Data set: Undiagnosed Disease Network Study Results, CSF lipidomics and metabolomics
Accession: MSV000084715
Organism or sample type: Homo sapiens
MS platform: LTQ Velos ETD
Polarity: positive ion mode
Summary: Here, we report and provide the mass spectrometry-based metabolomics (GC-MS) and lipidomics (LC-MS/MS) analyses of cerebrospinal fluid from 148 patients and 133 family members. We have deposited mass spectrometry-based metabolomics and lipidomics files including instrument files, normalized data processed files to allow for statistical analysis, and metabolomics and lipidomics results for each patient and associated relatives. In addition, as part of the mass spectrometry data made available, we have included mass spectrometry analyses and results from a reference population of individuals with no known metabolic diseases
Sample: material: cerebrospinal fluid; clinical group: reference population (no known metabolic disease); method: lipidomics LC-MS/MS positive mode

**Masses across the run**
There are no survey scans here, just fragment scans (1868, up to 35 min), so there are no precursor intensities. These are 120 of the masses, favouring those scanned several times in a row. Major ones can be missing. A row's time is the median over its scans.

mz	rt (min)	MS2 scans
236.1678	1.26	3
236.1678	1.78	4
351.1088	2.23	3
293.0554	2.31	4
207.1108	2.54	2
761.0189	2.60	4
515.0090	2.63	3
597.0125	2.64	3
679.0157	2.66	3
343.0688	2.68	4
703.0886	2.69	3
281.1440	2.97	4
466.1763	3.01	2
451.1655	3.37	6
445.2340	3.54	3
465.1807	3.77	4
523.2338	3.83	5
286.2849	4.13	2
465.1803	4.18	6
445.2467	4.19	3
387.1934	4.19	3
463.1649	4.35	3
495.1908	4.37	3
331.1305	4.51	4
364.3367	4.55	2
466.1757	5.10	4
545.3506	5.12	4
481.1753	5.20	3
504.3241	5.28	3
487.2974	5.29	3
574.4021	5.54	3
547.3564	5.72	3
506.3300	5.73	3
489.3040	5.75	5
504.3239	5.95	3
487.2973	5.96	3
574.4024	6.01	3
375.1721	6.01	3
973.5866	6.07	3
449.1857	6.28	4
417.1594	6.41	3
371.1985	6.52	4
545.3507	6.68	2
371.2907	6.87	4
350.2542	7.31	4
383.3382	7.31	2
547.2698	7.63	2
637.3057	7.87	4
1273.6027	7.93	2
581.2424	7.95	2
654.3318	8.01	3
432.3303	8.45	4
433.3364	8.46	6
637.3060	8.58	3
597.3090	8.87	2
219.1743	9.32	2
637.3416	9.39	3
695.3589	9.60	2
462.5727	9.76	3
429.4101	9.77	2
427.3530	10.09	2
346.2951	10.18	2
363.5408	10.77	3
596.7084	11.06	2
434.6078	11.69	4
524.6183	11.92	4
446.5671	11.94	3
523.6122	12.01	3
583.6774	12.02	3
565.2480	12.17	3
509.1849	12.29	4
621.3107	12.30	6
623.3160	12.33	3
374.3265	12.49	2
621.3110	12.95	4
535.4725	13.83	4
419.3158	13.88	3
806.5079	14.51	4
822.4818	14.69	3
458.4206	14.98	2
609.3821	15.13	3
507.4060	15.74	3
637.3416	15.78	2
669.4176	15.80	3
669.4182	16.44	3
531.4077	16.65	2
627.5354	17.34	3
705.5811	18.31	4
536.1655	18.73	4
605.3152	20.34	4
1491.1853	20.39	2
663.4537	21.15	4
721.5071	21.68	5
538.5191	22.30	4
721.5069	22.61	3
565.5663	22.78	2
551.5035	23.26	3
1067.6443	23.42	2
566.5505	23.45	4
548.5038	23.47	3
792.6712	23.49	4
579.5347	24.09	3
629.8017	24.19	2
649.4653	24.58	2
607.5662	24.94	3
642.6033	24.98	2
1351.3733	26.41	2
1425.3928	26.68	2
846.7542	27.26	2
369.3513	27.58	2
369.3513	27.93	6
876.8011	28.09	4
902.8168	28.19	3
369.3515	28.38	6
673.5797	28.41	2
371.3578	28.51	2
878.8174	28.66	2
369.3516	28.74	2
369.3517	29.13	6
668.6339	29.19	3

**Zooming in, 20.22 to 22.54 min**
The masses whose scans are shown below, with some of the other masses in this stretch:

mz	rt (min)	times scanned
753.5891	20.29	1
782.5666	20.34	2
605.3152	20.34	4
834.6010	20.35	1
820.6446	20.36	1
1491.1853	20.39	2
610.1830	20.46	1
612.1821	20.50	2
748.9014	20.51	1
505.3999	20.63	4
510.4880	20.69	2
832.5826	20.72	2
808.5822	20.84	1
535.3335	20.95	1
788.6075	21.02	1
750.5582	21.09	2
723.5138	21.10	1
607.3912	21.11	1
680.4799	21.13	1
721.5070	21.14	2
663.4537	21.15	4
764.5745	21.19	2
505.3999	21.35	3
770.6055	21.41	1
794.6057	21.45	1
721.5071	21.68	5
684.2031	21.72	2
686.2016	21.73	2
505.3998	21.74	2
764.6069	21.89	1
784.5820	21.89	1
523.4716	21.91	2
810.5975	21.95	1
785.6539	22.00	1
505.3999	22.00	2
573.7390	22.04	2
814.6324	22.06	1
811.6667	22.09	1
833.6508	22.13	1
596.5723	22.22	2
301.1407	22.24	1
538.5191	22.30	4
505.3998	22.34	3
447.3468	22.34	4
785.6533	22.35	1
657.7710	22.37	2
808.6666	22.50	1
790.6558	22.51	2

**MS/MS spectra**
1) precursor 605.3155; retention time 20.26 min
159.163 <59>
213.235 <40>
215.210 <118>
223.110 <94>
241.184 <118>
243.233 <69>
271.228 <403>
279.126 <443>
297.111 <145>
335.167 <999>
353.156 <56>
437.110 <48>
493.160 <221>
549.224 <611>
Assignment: Composition C33H51O6P2+; not identified further. A better scan would help confirm this.

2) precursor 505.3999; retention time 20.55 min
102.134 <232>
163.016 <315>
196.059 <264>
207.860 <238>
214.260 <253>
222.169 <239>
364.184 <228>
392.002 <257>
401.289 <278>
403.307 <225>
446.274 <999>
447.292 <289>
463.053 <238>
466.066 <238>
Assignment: Best ion formula, uncertain: C30H53N2O4+. A better scan would help confirm this.

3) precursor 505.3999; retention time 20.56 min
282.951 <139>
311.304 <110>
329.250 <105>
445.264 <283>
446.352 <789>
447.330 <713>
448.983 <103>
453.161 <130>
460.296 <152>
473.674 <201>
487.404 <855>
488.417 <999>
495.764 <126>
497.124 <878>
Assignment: Best ion formula, uncertain: C30H53N2O4+. A better scan would help confirm this.

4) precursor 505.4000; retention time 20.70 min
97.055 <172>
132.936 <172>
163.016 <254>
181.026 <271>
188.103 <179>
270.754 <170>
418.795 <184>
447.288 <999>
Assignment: Best ion formula, uncertain: C30H53N2O4+. A better scan would help confirm this.

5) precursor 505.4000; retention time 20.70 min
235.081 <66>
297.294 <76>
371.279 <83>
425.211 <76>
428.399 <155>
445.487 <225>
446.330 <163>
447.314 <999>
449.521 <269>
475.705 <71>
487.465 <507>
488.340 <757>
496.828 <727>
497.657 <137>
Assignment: Best ion formula, uncertain: C30H53N2O4+. A better scan would help confirm this. Much of the strong signal is not assigned to this ion.

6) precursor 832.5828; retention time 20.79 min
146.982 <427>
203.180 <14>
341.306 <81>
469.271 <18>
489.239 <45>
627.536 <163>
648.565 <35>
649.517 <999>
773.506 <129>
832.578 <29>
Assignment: Tentatively the lipid PC 38:4 (C46H84NO8P, [M+Na]+).
Peaks:
m/z 832.578 C46H84NNaO8P+ (precursor)
m/z 489.239 C25H39NaO6P+
m/z 341.306 C21H41O3+
m/z 146.982 C2H5NaO4P+

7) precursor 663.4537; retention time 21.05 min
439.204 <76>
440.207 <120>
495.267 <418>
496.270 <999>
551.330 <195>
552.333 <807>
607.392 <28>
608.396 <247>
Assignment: [M+H]+ of C42H63O4P; best candidate, uncertain: Tris(2,4-di-tert-butylphenyl)phosphate, CC(C)(C)c1ccc(OP(=O)(Oc2ccc(C(C)(C)C)cc2C(C)(C)C)Oc2ccc(C(C)(C)C)cc2C(C)(C)C)c(C(C)(C)C)c1.

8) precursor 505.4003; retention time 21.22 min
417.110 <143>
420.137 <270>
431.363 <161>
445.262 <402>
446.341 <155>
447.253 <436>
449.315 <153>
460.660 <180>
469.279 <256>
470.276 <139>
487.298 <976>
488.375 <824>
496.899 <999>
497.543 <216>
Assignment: Best ion formula, uncertain: C30H53N2O4+.

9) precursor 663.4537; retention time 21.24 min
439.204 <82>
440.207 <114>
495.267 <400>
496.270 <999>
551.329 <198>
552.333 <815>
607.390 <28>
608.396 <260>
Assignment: [M+H]+ of C42H63O4P; best candidate, uncertain: Tris(2,4-di-tert-butylphenyl)phosphate, CC(C)(C)c1ccc(OP(=O)(Oc2ccc(C(C)(C)C)cc2C(C)(C)C)Oc2ccc(C(C)(C)C)cc2C(C)(C)C)c(C(C)(C)C)c1.

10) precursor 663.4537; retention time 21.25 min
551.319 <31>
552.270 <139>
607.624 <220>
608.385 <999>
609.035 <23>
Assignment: Composition C42H64O4P+; not identified further. A better scan would help confirm this. Much of the strong signal is not assigned to this ion.

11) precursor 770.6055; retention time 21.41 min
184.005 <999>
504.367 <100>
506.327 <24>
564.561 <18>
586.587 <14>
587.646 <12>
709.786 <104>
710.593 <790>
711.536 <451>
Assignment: Best ion formula, uncertain: C44H85NO7P+.

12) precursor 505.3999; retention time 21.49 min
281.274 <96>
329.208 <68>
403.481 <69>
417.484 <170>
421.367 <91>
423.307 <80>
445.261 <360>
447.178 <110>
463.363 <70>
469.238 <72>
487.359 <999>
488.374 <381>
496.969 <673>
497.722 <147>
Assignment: Best ion formula, uncertain: C30H53N2O4+. A better scan would help confirm this. Much of the strong signal is not assigned to this ion.

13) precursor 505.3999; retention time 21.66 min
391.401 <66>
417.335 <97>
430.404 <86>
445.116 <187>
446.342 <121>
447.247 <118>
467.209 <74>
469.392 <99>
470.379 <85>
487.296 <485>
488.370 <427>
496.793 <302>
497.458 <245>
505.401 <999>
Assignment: Best ion formula, uncertain: C30H53N2O4+. A better scan would help confirm this.

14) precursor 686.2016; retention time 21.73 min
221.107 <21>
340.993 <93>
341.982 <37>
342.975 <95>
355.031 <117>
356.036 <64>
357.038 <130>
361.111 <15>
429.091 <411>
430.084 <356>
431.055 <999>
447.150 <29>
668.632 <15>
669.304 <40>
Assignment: Reads as siloxane background ion. A better scan would help confirm this.

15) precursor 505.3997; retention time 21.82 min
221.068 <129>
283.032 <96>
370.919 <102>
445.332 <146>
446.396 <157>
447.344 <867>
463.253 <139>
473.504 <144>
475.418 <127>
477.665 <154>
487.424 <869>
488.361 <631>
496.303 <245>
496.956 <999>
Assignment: Best ion formula, uncertain: C30H53N2O4+. A better scan would help confirm this.

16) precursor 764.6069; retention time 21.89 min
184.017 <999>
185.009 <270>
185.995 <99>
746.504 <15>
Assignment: Best ion formula, uncertain: C42H85NO8P+. What was isolated is the M+2 isotope of that ion.

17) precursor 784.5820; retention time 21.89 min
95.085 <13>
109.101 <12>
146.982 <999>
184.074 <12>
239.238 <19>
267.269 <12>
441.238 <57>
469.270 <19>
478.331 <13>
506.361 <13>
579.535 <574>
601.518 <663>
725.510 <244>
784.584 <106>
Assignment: Best ion formula, uncertain: C42H84NNaO8P+. Likely class: Glycerophospholipids.
Peaks:
m/z 784.584 C42H84NNaO8P+ (precursor)
m/z 725.510 C39H75NaO8P+ loss of C3H9N
m/z 601.518 C37H70NaO4+ loss of C5H14NO4P
m/z 441.238 C21H39NaO6P+
m/z 146.982 C2H5NaO4P+

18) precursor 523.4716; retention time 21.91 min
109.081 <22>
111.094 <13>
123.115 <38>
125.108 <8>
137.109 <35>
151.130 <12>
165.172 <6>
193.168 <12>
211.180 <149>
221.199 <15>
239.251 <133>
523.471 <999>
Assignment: Composition C33H63O4+; not identified further. A better scan would help confirm this.

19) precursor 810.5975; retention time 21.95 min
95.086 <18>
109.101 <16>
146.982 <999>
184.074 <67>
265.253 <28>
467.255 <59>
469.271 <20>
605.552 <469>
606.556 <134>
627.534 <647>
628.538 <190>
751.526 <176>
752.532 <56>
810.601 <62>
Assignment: Composition C44H86NNaO8P+; not identified further. A better scan would help confirm this.
Peaks:
m/z 810.601 C44H86NNaO8P+ (precursor)
m/z 751.526 C41H77NaO8P+ loss of C3H9N
m/z 605.552 C39H73O4+
m/z 467.255 C23H41NaO6P+
m/z 146.982 C2H5NaO4P+

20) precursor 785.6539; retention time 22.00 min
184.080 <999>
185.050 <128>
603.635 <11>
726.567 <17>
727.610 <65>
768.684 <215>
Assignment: Composition C45H90N2O6P+; not identified further. A better scan would help confirm this. Much of the strong signal is not assigned to this ion.

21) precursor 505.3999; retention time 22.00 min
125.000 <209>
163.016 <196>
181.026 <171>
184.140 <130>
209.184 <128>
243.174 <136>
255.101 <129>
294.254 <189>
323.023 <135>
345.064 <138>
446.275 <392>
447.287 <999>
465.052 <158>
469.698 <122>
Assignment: Best ion formula, uncertain: C30H53N2O4+. A better scan would help confirm this.

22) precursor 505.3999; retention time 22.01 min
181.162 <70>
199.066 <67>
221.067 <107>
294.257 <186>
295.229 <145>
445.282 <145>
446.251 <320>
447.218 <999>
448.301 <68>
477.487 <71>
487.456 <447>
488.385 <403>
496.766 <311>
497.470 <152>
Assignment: Best ion formula, uncertain: C30H53N2O4+. A better scan would help confirm this.

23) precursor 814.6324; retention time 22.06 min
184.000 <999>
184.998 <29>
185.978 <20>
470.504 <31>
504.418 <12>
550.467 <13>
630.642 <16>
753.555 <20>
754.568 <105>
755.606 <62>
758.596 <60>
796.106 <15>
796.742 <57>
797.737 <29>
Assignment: Likely formula C46H88NO8P ([M+H]+, ion C46H89NO8P+). Likely class: Glycerophospholipids. A better scan would help confirm this.
Peaks:
m/z 184.000 C3H7NO6P+

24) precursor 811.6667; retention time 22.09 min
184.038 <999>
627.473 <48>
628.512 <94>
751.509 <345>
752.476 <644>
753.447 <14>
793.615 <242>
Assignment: Best ion formula, uncertain: C47H92N2O6P+. A better scan would help confirm this. Much of the strong signal is not assigned to this ion.

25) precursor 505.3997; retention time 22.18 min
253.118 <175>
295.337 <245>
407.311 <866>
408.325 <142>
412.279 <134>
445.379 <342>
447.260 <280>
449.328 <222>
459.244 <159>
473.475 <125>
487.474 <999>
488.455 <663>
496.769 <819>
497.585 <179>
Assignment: Best ion formula, uncertain: C30H53N2O4+. A better scan would help confirm this. Much of the strong signal is not assigned to this ion.

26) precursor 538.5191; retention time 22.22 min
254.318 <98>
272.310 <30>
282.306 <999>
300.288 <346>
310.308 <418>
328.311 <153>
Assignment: Best ion formula, uncertain: C34H68NO3+. Much of the strong signal is not assigned to this ion.

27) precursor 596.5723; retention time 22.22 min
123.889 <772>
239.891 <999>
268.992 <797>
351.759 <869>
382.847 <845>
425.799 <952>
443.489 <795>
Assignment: Reads as inorganic or metal-containing ion.

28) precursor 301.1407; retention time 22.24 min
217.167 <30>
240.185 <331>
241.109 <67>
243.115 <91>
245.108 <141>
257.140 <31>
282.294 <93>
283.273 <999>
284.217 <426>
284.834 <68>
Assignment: Composition C16H22NaO4+; not identified further. This ion alone may not settle the call.

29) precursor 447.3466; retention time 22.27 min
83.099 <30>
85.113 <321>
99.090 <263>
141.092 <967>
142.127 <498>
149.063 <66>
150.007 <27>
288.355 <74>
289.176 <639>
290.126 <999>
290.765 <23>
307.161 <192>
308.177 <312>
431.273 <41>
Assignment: Best ion formula, uncertain: C28H47O4+. Much of the strong signal is not assigned to this ion.

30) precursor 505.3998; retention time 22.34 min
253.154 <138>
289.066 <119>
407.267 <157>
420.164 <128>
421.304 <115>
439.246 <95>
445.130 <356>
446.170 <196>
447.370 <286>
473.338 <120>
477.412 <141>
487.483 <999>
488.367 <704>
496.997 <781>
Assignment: Best ion formula, uncertain: C30H53N2O4+. A better scan would help confirm this.

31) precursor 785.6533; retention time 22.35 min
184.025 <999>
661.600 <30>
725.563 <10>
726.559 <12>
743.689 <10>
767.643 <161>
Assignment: Best ion formula, uncertain: C45H90N2O6P+. A better scan would help confirm this.

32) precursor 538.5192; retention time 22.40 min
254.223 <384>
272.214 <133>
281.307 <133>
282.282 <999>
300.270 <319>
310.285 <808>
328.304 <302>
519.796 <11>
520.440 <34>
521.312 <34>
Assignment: Best ion formula, uncertain: C34H68NO3+.

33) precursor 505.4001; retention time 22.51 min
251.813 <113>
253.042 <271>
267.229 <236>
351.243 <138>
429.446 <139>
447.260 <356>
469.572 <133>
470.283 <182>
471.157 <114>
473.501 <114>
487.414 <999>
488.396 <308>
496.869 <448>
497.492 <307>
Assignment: Best ion formula, uncertain: C30H53N2O4+. A better scan would help confirm this.

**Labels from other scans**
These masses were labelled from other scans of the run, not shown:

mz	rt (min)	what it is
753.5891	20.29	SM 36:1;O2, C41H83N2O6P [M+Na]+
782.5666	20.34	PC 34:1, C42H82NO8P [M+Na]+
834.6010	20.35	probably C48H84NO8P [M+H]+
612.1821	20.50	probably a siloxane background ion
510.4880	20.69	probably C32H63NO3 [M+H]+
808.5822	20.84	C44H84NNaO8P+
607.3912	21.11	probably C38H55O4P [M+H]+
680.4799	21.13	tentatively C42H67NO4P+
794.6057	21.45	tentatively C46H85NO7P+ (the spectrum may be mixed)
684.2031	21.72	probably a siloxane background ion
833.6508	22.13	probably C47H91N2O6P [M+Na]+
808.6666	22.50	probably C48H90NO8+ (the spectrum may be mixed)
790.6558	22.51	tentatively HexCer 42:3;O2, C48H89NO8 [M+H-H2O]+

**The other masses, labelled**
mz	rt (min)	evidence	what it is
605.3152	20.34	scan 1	probably C33H51O6P2+
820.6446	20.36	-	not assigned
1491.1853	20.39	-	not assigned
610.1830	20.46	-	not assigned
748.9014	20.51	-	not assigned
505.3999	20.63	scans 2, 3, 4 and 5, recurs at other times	tentatively C30H53N2O4+ (perhaps background, or a peak's tail)
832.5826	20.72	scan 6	tentatively PC 38:4, C46H84NO8P [M+Na]+
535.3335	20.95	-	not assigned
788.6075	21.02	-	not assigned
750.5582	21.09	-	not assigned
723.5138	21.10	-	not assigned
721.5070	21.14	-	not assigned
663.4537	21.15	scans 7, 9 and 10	tentatively Tris(2,4-di-tert-butylphenyl)phosphate, C42H63O4P [M+H]+, usually a lab contaminant
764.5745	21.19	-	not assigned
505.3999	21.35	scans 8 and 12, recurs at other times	tentatively C30H53N2O4+ (perhaps background, or a peak's tail)
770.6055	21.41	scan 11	tentatively C44H85NO7P+
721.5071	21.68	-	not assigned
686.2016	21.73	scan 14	probably a siloxane background ion
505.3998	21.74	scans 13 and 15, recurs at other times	tentatively C30H53N2O4+ (perhaps background, or a peak's tail)
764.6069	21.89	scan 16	perhaps an isotope peak of C42H85NO8P+
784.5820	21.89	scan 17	tentatively C42H84NNaO8P+
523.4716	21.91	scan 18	probably C33H63O4+
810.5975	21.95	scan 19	probably C44H86NNaO8P+
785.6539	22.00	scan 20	probably C45H90N2O6P+ (the spectrum may be mixed)
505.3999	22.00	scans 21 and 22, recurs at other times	tentatively C30H53N2O4+ (perhaps background, or a peak's tail)
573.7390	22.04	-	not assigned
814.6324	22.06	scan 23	probably C46H88NO8P [M+H]+
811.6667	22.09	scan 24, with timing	probably [M+H]+ of the molecule that gives 833.6508 (C47H91N2O6P)
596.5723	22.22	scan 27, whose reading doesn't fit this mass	not assigned
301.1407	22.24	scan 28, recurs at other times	probably C16H22NaO4+ (perhaps background, or a peak's tail)
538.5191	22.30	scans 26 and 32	tentatively C34H68NO3+ (the spectrum may be mixed)
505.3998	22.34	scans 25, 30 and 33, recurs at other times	tentatively C30H53N2O4+ (the spectrum may be mixed) (perhaps background, or a peak's tail)
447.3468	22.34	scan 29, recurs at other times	tentatively C28H47O4+ (the spectrum may be mixed) (perhaps background, or a peak's tail)
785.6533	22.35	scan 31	tentatively C45H90N2O6P+
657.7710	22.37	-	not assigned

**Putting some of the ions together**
- At 22.13 min, 2 masses probably come from one molecule, C47H91N2O6P: 833.6508 [M+Na]+ and 811.6667 [M+H]+.